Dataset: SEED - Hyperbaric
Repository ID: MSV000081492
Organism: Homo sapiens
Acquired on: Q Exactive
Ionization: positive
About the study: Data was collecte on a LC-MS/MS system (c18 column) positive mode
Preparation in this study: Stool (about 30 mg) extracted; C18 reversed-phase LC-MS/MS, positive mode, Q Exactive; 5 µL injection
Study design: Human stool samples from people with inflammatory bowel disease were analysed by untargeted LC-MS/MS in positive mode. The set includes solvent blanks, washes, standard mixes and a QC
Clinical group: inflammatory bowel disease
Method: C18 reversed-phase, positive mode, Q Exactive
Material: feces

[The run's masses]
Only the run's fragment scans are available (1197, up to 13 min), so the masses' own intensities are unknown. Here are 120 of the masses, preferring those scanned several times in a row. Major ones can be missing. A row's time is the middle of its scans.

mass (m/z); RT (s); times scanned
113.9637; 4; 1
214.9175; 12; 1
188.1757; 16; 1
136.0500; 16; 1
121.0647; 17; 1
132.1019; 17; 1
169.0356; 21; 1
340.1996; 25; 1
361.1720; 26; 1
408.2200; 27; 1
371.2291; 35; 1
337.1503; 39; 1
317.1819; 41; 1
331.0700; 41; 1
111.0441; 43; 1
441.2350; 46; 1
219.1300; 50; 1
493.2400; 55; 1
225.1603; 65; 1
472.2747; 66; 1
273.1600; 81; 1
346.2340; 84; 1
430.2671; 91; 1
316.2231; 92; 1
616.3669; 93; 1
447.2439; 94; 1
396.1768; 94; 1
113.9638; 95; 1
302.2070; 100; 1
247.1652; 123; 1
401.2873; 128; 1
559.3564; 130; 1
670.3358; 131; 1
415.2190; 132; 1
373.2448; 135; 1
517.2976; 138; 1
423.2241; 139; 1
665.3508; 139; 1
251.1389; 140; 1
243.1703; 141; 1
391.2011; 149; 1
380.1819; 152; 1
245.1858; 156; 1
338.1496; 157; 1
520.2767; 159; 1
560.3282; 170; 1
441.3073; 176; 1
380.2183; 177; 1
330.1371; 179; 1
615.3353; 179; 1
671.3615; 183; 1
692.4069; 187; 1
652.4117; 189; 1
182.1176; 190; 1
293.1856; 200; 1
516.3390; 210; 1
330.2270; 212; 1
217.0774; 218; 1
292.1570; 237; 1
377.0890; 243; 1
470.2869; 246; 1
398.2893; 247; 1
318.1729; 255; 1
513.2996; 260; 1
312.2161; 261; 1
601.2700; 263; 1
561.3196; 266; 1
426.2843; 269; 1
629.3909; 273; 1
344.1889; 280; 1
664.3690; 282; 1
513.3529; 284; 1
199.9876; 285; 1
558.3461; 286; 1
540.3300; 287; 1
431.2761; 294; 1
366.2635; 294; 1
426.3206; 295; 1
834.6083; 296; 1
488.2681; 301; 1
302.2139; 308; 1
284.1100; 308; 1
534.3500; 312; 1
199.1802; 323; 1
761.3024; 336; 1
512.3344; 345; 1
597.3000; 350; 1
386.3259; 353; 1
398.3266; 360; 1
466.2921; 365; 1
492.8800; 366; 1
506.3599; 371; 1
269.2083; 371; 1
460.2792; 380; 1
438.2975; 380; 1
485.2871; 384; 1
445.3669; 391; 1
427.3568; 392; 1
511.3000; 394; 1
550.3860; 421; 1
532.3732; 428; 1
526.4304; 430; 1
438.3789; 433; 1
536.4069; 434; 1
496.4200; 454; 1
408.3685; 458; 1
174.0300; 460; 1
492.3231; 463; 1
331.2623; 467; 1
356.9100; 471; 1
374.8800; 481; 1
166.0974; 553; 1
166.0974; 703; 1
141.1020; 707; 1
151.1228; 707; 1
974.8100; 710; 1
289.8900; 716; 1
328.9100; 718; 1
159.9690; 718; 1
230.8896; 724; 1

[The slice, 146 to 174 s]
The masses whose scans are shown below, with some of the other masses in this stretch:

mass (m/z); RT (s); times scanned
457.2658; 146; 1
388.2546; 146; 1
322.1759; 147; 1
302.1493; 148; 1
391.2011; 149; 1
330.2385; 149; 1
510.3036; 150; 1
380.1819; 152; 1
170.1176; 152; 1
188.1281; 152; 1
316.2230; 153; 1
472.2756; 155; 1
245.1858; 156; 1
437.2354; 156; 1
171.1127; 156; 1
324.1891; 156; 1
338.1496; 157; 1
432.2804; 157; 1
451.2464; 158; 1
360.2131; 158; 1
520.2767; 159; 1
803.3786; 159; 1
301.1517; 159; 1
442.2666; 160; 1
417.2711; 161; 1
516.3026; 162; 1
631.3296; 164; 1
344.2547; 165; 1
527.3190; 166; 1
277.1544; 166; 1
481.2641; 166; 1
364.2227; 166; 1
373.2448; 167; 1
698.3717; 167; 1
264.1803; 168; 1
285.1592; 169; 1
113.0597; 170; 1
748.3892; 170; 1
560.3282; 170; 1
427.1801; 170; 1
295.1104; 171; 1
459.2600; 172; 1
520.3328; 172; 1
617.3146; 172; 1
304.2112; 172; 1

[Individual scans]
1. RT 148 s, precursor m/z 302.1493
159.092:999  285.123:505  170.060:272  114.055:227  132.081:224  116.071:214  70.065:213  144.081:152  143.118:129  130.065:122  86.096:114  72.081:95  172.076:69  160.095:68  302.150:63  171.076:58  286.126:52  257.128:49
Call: Formula C16H19N3O3, ion [M+H]+. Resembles trp-pro (NC(Cc1c[nH]c2ccccc12)C(=O)N1CCCC1C(=O)O) but not peak for peak; possibly an isomer.
Fragment ions: 132.081 C9H10N+; 144.081 C10H10N+; 159.092 C10H11N2+; 170.060 C11H8NO+; 257.128 C15H17N2O2+ loss of CH3NO; 285.123 C16H17N2O3+ loss of NH3; 302.150 precursor

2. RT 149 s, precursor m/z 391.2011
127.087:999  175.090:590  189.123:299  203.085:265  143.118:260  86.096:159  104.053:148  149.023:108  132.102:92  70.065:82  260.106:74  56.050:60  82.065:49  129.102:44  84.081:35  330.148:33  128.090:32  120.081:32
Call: C16H31N4O5S+; most likely C16H30N4O5S as [M+H]+. No structure assigned. Estimated probability 0.99. Class: Polypeptides.
Fragment ions: 56.050 C3H6N+; 70.065 C4H8N+; 82.065 C5H8N+; 86.096 C5H12N+; 104.053 C4H10NS+; 127.087 C6H11N2O+; 129.102 C6H13N2O+; 132.102 C6H14NO2+; 143.118 C7H15N2O+; 149.023 C8H5O3+; 175.090 C7H15N2OS+; 189.123 C8H17N2O3+; 260.106 C10H18N3O3S+

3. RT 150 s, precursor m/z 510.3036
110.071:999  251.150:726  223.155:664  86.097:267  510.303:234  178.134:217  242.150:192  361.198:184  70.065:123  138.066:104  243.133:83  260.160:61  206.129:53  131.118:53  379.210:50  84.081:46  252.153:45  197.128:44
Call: C23H40N7O6+; most likely C23H39N7O6 as [M+H]+. No structure assigned. Estimated probability 0.76.
Fragment ions: 70.065 C4H8N+; 84.081 C5H10N+; 86.097 C5H12N+; 110.071 C5H8N3+; 131.118 C6H15N2O+; 138.066 C6H8N3O+; 178.134 C10H16N3+; 197.128 C10H17N2O2+; 206.129 C11H16N3O+; 223.155 C11H19N4O+; 242.150 C11H20N3O3+; 243.133 C11H19N2O4+; 251.150 C12H19N4O2+; 260.160 C11H22N3O4+; 361.198 C17H25N6O3+; 379.210 C17H27N6O4+; 510.303 precursor

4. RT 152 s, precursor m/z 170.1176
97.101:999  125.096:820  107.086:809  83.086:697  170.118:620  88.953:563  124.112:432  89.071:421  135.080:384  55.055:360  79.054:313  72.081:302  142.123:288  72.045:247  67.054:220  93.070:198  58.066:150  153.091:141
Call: Level 3: related to the [M+H-H2O]+ ion of Azelaic acid, O=C(O)CCCCCCCC(=O)O, with +HN -O (-0.9840 Da). Ion formula C9H16NO2+. The formula is firmer than the structure.
Fragment ions: 55.055 C4H7+; 58.066 C3H8N+; 67.054 C5H7+; 72.045 C3H6NO+ loss of C6H10O; 79.054 C6H7+ loss of C3H9NO2; 83.086 C6H11+ loss of C3H5NO2; 93.070 C7H9+ loss of C2H7NO2; 97.101 C7H13+ loss of C2H3NO2; 107.086 C8H11+ loss of CH5NO2; 124.112 C8H14N+ loss of CH2O2; 125.096 C8H13O+ loss of CH3NO; 135.080 C9H11O+ loss of H2O + NH3; 153.091 C9H13O2+ loss of NH3; 170.118 precursor

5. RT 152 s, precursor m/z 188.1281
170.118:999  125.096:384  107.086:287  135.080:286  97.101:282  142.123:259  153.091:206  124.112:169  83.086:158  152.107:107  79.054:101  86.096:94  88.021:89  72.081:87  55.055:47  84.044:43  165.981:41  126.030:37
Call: Tentatively 9-amino-9-oxononanoic acid, NC(=O)CCCCCCCC(=O)O (C9H17NO3, [M+H]+). Estimated probability 0.51. Class: Fatty Acyls.
Structure candidates for C9H17NO3 [M+H]+, most likely first: 9-amino-9-oxononanoic acid, NC(=O)CCCCCCCC(=O)O, p=51%; 8-amino-7-oxononanoic acid, CC(N)C(=O)CCCCCC(=O)O, p=7%; 8-amino-2-methyl-8-oxooctanoic acid, CC(CCCCCC(N)=O)C(=O)O, p=5%; other, p=37%
Fragment ions: 55.055 C4H7+; 72.081 C4H10N+; 79.054 C6H7+; 83.086 C6H11+; 84.044 C4H6NO+; 86.096 C5H12N+; 97.101 C7H13+ loss of C2H5NO3; 107.086 C8H11+; 124.112 C8H14N+ loss of CH2O2 + H2O; 125.096 C8H13O+ loss of CH5NO2; 135.080 C9H11O+ loss of 2 H2O + NH3; 142.123 C8H16NO+ loss of CH2O2; 152.107 C9H14NO+ loss of 2 H2O; 153.091 C9H13O2+ loss of H2O + NH3; 170.118 C9H16NO2+ loss of H2O

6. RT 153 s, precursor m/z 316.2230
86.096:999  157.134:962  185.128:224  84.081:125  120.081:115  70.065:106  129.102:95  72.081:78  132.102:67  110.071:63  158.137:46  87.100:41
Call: C15H30N3O4+; most likely C15H29N3O4 as [M+H]+. No structure assigned. Estimated probability 0.99.
Structure candidates for C15H29N3O4 [M+H]+, most likely first: Ala-Ile-Ile, CCC(C)C(NC(=O)C(NC(=O)C(C)N)C(C)CC)C(=O)O, p=8%; Ala-Ile-Leu, CCC(C)C(NC(=O)C(C)N)C(=O)NC(CC(C)C)C(=O)O, p=6%; Ala-Leu-Ile, CCC(C)C(NC(=O)C(CC(C)C)NC(=O)C(C)N)C(=O)O, p=5%; Ala-Leu-Leu, CC(C)CC(NC(=O)C(CC(C)C)NC(=O)C(C)N)C(=O)O, p=3%; other, p=78%
Fragment ions: 70.065 C4H8N+; 72.081 C4H10N+; 84.081 C5H10N+; 86.096 C5H12N+; 110.071 C5H8N3+; 120.081 C8H10N+; 129.102 C6H13N2O+; 132.102 C6H14NO2+; 157.134 C8H17N2O+; 185.128 C9H17N2O2+

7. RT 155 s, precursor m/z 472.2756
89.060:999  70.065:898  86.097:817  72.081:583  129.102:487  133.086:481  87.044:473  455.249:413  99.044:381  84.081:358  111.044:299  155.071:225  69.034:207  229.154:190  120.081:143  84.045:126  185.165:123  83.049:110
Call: Composition C20H42NO11+; not identified further. This scan alone may not settle the call. Estimated probability 0.92.
Fragment ions: 69.034 C4H5O+; 83.049 C5H7O+; 87.044 C4H7O2+; 89.060 C4H9O2+; 99.044 C5H7O2+; 111.044 C6H7O2+; 133.086 C6H13O3+; 155.071 C8H11O3+; 455.249 C20H39O11+ loss of NH3

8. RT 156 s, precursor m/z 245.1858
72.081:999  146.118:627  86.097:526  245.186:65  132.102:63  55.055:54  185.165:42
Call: C12H25N2O3+; most likely C12H24N2O3 as [M+H]+. No structure assigned. Estimated probability 1.00.
Fragment ions: 55.055 C4H7+; 72.081 C4H10N+; 86.097 C5H12N+; 132.102 C6H14NO2+; 146.118 C7H16NO2+ loss of C5H9NO; 185.165 C10H21N2O+ loss of C2H4O2; 245.186 precursor

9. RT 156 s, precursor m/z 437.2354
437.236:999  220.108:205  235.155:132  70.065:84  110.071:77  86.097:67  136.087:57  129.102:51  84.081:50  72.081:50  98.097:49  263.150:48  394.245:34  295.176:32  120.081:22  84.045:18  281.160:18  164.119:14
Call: Low-mass fragments fit 136.087 C7H10N3+, 129.102 C6H13N2O+, 120.081 C8H10N+, 110.071 C5H8N3+, 98.097 C6H12N+, 86.097 C5H12N+, 84.081 C5H10N+, 84.045 C4H6NO+, 72.081 C4H10N+, 70.065 C4H8N+. Formula candidates: C16H33N6O8+, score 0.16. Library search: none.

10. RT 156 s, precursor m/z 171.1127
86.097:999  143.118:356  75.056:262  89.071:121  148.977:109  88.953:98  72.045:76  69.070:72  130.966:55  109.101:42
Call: Composition C8H15N2O2+; not identified further. Estimated probability 1.00.
Fragment ions: 69.070 C5H9+; 72.045 C3H6NO+ loss of C5H9NO; 75.056 C2H7N2O+ loss of C6H8O; 86.097 C5H12N+ loss of C3H3NO2; 89.071 C3H9N2O+ loss of C5H6O; 143.118 C7H15N2O+ loss of CO

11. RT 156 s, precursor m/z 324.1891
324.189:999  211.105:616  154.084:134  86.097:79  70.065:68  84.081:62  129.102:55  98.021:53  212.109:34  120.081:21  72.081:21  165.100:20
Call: C14H27N3NaO4+; most likely C14H27N3O4 as [M+Na]+. No structure assigned. Estimated probability 0.98.
Fragment ions: 70.065 C4H8N+; 84.081 C5H10N+; 86.097 C5H12N+; 98.021 C2H5NNaO2+; 129.102 C6H13N2O+; 154.084 C6H13NNaO2+; 211.105 C8H16N2NaO3+; 324.189 precursor

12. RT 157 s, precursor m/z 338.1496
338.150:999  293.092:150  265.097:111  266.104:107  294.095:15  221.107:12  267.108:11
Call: Likely Zolpidem carboxylic acid, Cc1ccc2nc(-c3ccc(C(=O)O)cc3)c(CC(=O)N(C)C)n2c1 (C19H19N3O3, [M+H]+). Estimated probability 0.86.
Structure candidates for C19H19N3O3 [M+H]+, most likely first: Zolpidem carboxylic acid, Cc1ccc2nc(-c3ccc(C(=O)O)cc3)c(CC(=O)N(C)C)n2c1, p=86%; Cc1ccc(-c2nc3ccc(C(=O)O)cn3c2CC(=O)N(C)C)cc1, p=9%; other, p=5%
Fragment ions: 221.107 C15H13N2+; 265.097 C16H13N2O2+ loss of C3H7NO; 266.104 C16H14N2O2+•; 293.092 C17H13N2O3+ loss of C2H7N; 338.150 precursor

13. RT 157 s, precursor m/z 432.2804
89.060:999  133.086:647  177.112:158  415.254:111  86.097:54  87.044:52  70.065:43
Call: Likely Nonaethylene glycol, OCCOCCOCCOCCOCCOCCOCCOCCOCCO (C18H38O10, [M+NH4]+). Estimated probability 0.87. Class: Organooxygen compounds.
Structure candidates for C18H38O10 [M+NH4]+, most likely first: Nonaethylene glycol, OCCOCCOCCOCCOCCOCCOCCOCCOCCO, p=87%; other, p=13%
Fragment ions: 87.044 C4H7O2+; 89.060 C4H9O2+; 133.086 C6H13O3+; 177.112 C8H17O4+; 415.254 C18H39O10+ loss of NH3

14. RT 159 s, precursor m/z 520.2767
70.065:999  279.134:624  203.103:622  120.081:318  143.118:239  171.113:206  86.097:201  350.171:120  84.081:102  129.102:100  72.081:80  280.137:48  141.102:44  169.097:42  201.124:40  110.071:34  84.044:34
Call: C25H38N5O7+; most likely C25H37N5O7 as [M+H]+. No structure assigned. Estimated probability 0.96.
Structure candidates for C25H37N5O7 [M+H]+, most likely first: CC(N)C(=O)NC(C(=O)NC(Cc1ccccc1)C(=O)N1CCCC1C(=O)NC(CO)C(=O)O)C(C)C (in silico), p=14%; other, p=86%
Fragment ions: 70.065 C4H8N+; 72.081 C4H10N+; 84.081 C5H10N+; 86.097 C5H12N+; 120.081 C8H10N+; 129.102 C6H13N2O+; 141.102 C7H13N2O+; 143.118 C7H15N2O+; 169.097 C8H13N2O2+; 171.113 C8H15N2O2+; 201.124 C9H17N2O3+; 203.103 C8H15N2O4+; 279.134 C14H19N2O4+; 350.171 C17H24N3O5+

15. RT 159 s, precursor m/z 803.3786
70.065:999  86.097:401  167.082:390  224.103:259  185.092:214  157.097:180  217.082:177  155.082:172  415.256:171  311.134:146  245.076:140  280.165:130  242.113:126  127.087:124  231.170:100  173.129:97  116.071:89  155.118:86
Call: Ion formula probably C33H55N8O15+. Estimated probability 0.88.
Fragment ions: 70.065 C4H8N+; 86.097 C5H12N+; 116.071 C5H10NO2+; 127.087 C6H11N2O+; 155.082 C7H11N2O2+; 155.118 C8H15N2O+; 157.097 C7H13N2O2+; 167.082 C8H11N2O2+; 173.129 C8H17N2O2+; 185.092 C8H13N2O3+; 217.082 C8H13N2O5+; 224.103 C10H14N3O3+; 231.170 C11H23N2O3+; 242.113 C10H16N3O4+; 245.076 C9H13N2O6+; 280.165 C14H22N3O3+; 311.134 C12H23O9+

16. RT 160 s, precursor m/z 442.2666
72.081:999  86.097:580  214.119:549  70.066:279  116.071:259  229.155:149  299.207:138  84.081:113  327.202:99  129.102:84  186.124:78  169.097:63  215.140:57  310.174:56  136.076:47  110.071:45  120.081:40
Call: C20H36N5O6+; most likely C20H35N5O6 as [M+H]+. No structure assigned. Estimated probability 0.99.
Fragment ions: 70.066 C4H8N+; 72.081 C4H10N+; 84.081 C5H10N+; 86.097 C5H12N+; 110.071 C5H8N3+; 116.071 C5H10NO2+; 129.102 C6H13N2O+; 136.076 C8H10NO+; 169.097 C8H13N2O2+; 186.124 C8H16N3O2+; 214.119 C9H16N3O3+; 215.140 C10H19N2O3+; 229.155 C11H21N2O3+; 299.207 C14H27N4O3+; 327.202 C15H27N4O4+

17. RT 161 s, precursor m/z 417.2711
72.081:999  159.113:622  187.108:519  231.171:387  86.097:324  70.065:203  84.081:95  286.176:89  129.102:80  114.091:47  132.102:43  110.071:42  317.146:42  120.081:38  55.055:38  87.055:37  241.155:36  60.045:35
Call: C19H37N4O6+; most likely C19H36N4O6 as [M+H]+. No structure assigned. Estimated probability 0.99.
Fragment ions: 70.065 C4H8N+; 72.081 C4H10N+; 84.081 C5H10N+; 86.097 C5H12N+; 110.071 C5H8N3+; 114.091 C6H12NO+; 129.102 C6H13N2O+; 132.102 C6H14NO2+; 159.113 C7H15N2O2+; 187.108 C8H15N2O3+; 231.171 C11H23N2O3+; 286.176 C13H24N3O4+; 317.146 C12H21N4O6+

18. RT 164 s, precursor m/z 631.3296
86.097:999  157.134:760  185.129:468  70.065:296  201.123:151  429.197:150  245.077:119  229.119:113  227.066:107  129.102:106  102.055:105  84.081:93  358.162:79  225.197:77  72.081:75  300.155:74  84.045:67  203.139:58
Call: Ion formula probably C27H47N6O11+. Estimated probability 0.56.
Fragment ions: 70.065 C4H8N+; 72.081 C4H10N+; 84.045 C4H6NO+; 84.081 C5H10N+; 86.097 C5H12N+; 102.055 C4H8NO2+; 129.102 C6H13N2O+; 157.134 C8H17N2O+; 185.129 C9H17N2O2+; 201.123 C9H17N2O3+; 203.139 C9H19N2O3+; 225.197 C13H25N2O+; 227.066 C9H11N2O5+; 229.119 C11H13N6+; 245.077 C9H13N2O6+; 300.155 C13H22N3O5+; 358.162 C15H24N3O7+; 429.197 C18H29N4O8+

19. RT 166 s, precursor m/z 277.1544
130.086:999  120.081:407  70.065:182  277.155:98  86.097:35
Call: C15H21N2O3+; most likely C15H20N2O3 as [M+H]+. No structure assigned. Estimated probability 0.98.
Structure candidates for C15H20N2O3 [M+H]+, most likely first: COC(=O)C1CCCN1C(=O)C(N)Cc1ccccc1 (in silico), p=14%; other, p=86%
Fragment ions: 70.065 C4H8N+; 120.081 C8H10N+; 130.086 C6H12NO2+; 277.155 precursor

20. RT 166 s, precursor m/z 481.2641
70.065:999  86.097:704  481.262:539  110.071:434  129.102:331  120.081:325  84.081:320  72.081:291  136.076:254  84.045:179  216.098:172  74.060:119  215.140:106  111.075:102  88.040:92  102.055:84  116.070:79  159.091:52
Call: Low-mass fragments fit 159.091 C10H11N2+, 136.076 C8H10NO+, 129.102 C6H13N2O+, 120.081 C8H10N+, 116.070 C5H10NO2+, 110.071 C5H8N3+, 102.055 C4H8NO2+, 88.040 C3H6NO2+, 86.097 C5H12N+, 84.081 C5H10N+, 84.045 C4H6NO+, 74.060 C3H8NO+, 72.081 C4H10N+, 70.065 C4H8N+. No confident formula. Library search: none.

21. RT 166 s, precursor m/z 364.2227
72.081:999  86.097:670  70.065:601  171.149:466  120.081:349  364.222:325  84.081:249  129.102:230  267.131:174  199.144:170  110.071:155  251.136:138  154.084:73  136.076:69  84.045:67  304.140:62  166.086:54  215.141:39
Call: C19H30N3O4+; most likely C19H29N3O4 as [M+H]+. No structure assigned. Estimated probability 0.96.
Structure candidates for C19H29N3O4 [M+H]+, most likely first: Val-Val-Phe, CC(C)C(N)C(=O)NC(C(=O)NC(Cc1ccccc1)C(=O)O)C(C)C, p=18%; other, p=82%
Fragment ions: 70.065 C4H8N+; 72.081 C4H10N+; 84.045 C4H6NO+; 84.081 C5H10N+; 86.097 C5H12N+; 110.071 C5H8N3+; 120.081 C8H10N+; 129.102 C6H13N2O+; 136.076 C8H10NO+; 166.086 C9H12NO2+; 171.149 C9H19N2O+; 199.144 C10H19N2O2+; 364.222 precursor

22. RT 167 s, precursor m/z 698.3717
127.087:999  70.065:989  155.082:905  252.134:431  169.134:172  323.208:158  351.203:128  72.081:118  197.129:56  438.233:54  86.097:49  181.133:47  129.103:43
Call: C31H52N7O11+; most likely C31H51N7O11 as [M+H]+. No structure assigned. Estimated probability 0.91. Class: Polypeptides.
Structure candidates for C31H51N7O11 [M+H]+, most likely first: CCC(C)C(NC(=O)C(CCC(=O)O)NC(=O)C(CO)NC(=O)C(NC(=O)C1CCCN1C(=O)C1CCCN1C(=O)CN)C(C)C)C(=O)O (in silico), p=7%; CC(C)CC(NC(=O)C(CCC(=O)O)NC(=O)C(CO)NC(=O)C(NC(=O)C1CCCN1C(=O)C1CCCN1C(=O)CN)C(C)C)C(=O)O (in silico), p=6%; other, p=87%
Fragment ions: 70.065 C4H8N+; 72.081 C4H10N+; 86.097 C5H12N+; 127.087 C6H11N2O+; 129.103 C6H13N2O+; 155.082 C7H11N2O2+; 169.134 C9H17N2O+; 181.133 C10H17N2O+; 197.129 C10H17N2O2+; 252.134 C12H18N3O3+; 323.208 C16H27N4O3+; 351.203 C17H27N4O4+

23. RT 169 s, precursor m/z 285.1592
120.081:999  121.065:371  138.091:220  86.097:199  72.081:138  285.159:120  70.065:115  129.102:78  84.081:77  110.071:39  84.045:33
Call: Tentatively 2-amino-N-[2-(4-hydroxyphenyl)ethyl]-3-phenylpropanamide, NC(Cc1ccccc1)C(=O)NCCc1ccc(O)cc1 (C17H20N2O2, [M+H]+). Estimated probability 0.59. Class: Carboxylic acids and derivatives.
Structure candidates for C17H20N2O2 [M+H]+, most likely first: 2-amino-N-[2-(4-hydroxyphenyl)ethyl]-3-phenylpropanamide, NC(Cc1ccccc1)C(=O)NCCc1ccc(O)cc1, p=59%; other, p=41%
Fragment ions: 70.065 C4H8N+; 72.081 C4H10N+; 84.081 C5H10N+; 86.097 C5H12N+; 120.081 C8H10N+; 121.065 C8H9O+; 129.102 C6H13N2O+; 138.091 C8H12NO+; 285.159 precursor

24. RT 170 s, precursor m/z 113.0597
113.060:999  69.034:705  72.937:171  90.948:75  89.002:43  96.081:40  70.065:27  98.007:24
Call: Tentatively (Hydroxyethyl)methacrylate, C=C(C)C(=O)OCCO (C6H10O3, [M+H-H2O]+). Estimated probability 0.58.
Structure candidates for C6H10O3 [M+H-H2O]+, most likely first: (Hydroxyethyl)methacrylate, C=C(C)C(=O)OCCO, p=58%; other, p=42%
Fragment ions: 69.034 C4H5O+ loss of C2H4O; 113.060 precursor

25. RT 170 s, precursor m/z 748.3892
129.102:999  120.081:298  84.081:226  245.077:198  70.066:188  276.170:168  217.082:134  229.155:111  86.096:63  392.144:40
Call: Composition C35H54N7O11+; not identified further. Estimated probability 0.99.
Fragment ions: 70.066 C4H8N+; 84.081 C5H10N+; 86.096 C5H12N+; 120.081 C8H10N+; 129.102 C6H13N2O+; 217.082 C8H13N2O5+; 229.155 C11H21N2O3+; 245.077 C9H13N2O6+; 276.170 C15H22N3O2+

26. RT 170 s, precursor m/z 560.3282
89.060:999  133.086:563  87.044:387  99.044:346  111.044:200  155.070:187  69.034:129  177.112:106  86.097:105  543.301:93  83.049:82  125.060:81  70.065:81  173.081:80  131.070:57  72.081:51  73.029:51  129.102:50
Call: C24H50NO13+; most likely C24H46O13 as [M+NH4]+. No structure assigned. Estimated probability 0.98.
Fragment ions: 69.034 C4H5O+; 73.029 C3H5O2+; 83.049 C5H7O+; 87.044 C4H7O2+; 89.060 C4H9O2+; 99.044 C5H7O2+; 111.044 C6H7O2+; 125.060 C7H9O2+; 131.070 C6H11O3+; 133.086 C6H13O3+; 155.070 C8H11O3+; 173.081 C8H13O4+; 177.112 C8H17O4+; 543.301 C24H47O13+ loss of NH3

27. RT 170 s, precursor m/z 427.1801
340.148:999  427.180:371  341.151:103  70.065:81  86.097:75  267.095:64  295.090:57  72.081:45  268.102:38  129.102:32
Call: Formula candidates: C22H27N4O3S+, score 0.81. If right, neutral C22H26N4O3S, [M+H]+. Under C22H27N4O3S+: fragments: 340.148 C19H22N3OS+, 295.090 C17H15N2OS+, 267.095 C16H15N2S+, 86.097 C5H12N+, 72.081 C4H10N+, 70.065 C4H8N+. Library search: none.

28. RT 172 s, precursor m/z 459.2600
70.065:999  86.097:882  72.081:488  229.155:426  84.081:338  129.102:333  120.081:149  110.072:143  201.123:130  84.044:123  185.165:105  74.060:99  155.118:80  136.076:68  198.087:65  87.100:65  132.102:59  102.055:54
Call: Ion formula probably C24H35N4O5+. This spectrum alone may not be enough to confirm it. Estimated probability 0.66.
Structure candidates for C24H34N4O5 [M+H]+, most likely first: CC(C)C(N)C(=O)N1CCCC1C(=O)N1CCCC1C(=O)NC(Cc1ccccc1)C(=O)O (in silico), p=14%; other, p=86%
Fragment ions: 70.065 C4H8N+; 72.081 C4H10N+; 74.060 C3H8NO+; 84.044 C4H6NO+; 84.081 C5H10N+; 86.097 C5H12N+; 102.055 C4H8NO2+; 110.072 C5H8N3+; 120.081 C8H10N+; 129.102 C6H13N2O+; 132.102 C6H14NO2+; 136.076 C8H10NO+; 155.118 C8H15N2O+; 185.165 C10H21N2O+; 198.087 C8H12N3O3+; 201.123 C9H17N2O3+; 229.155 C11H21N2O3+

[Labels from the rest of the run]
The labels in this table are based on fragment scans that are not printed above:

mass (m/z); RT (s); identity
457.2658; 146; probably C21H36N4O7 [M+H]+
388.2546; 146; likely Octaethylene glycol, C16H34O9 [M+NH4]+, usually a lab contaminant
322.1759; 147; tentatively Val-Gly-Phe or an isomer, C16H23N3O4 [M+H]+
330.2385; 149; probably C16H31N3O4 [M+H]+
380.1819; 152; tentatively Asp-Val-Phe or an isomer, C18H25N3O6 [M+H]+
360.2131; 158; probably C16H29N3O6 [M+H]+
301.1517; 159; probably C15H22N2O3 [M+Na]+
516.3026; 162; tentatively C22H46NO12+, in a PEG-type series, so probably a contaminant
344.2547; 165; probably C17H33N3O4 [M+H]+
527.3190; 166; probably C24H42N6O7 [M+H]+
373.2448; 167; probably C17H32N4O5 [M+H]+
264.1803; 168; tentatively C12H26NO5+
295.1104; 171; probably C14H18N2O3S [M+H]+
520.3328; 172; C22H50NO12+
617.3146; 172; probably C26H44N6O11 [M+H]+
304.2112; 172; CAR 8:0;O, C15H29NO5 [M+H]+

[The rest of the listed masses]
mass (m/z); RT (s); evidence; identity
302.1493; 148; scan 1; tentatively trp-pro or an isomer, C16H19N3O3 [M+H]+
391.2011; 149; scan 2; probably C16H30N4O5S [M+H]+
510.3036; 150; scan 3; probably C23H39N7O6 [M+H]+
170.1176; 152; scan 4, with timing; probably [M+H-H2O]+ of the molecule that gives 188.1281 (tentatively 9-amino-9-oxononanoic acid)
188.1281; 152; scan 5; tentatively 9-amino-9-oxononanoic acid, C9H17NO3 [M+H]+
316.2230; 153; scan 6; probably C15H29N3O4 [M+H]+
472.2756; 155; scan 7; probably C20H42NO11+, in a PEG-type series, so probably a contaminant
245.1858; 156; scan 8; probably C12H24N2O3 [M+H]+
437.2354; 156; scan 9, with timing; probably [M+Na]+ of the molecule that gives 432.2804 (likely Nonaethylene glycol), usually a lab contaminant
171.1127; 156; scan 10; C8H15N2O2+
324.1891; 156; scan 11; probably C14H27N3O4 [M+Na]+
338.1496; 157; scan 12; likely Zolpidem carboxylic acid, C19H19N3O3 [M+H]+
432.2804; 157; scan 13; likely Nonaethylene glycol, C18H38O10 [M+NH4]+, usually a lab contaminant
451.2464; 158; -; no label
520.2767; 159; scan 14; probably C25H37N5O7 [M+H]+
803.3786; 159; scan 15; tentatively C33H55N8O15+
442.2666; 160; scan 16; probably C20H35N5O6 [M+H]+
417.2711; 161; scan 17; probably C19H36N4O6 [M+H]+
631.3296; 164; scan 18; tentatively C27H47N6O11+
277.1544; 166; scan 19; probably C15H20N2O3 [M+H]+
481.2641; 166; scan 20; no label
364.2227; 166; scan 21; probably C19H29N3O4 [M+H]+
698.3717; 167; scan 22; probably C31H51N7O11 [M+H]+
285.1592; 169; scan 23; tentatively 2-amino-N-[2-(4-hydroxyphenyl)ethyl]-3-phenylpropanamide, C17H20N2O2 [M+H]+
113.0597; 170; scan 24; tentatively (Hydroxyethyl)methacrylate, C6H10O3 [M+H-H2O]+, usually a lab contaminant
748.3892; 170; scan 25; C35H54N7O11+
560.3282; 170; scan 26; probably C24H46O13 [M+NH4]+, in a PEG-type series, so probably a contaminant
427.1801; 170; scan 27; no label
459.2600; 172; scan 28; tentatively C24H35N4O5+

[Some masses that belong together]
- At 152 s, 2 masses probably come from one molecule, tentatively 9-amino-9-oxononanoic acid (C9H17NO3): 188.1281 [M+H]+ and 170.1176 [M+H-H2O]+.
- At 157 s, 2 masses probably come from one molecule, likely Nonaethylene glycol (C18H38O10), usually a lab contaminant: 432.2804 [M+NH4]+ and 437.2354 [M+Na]+.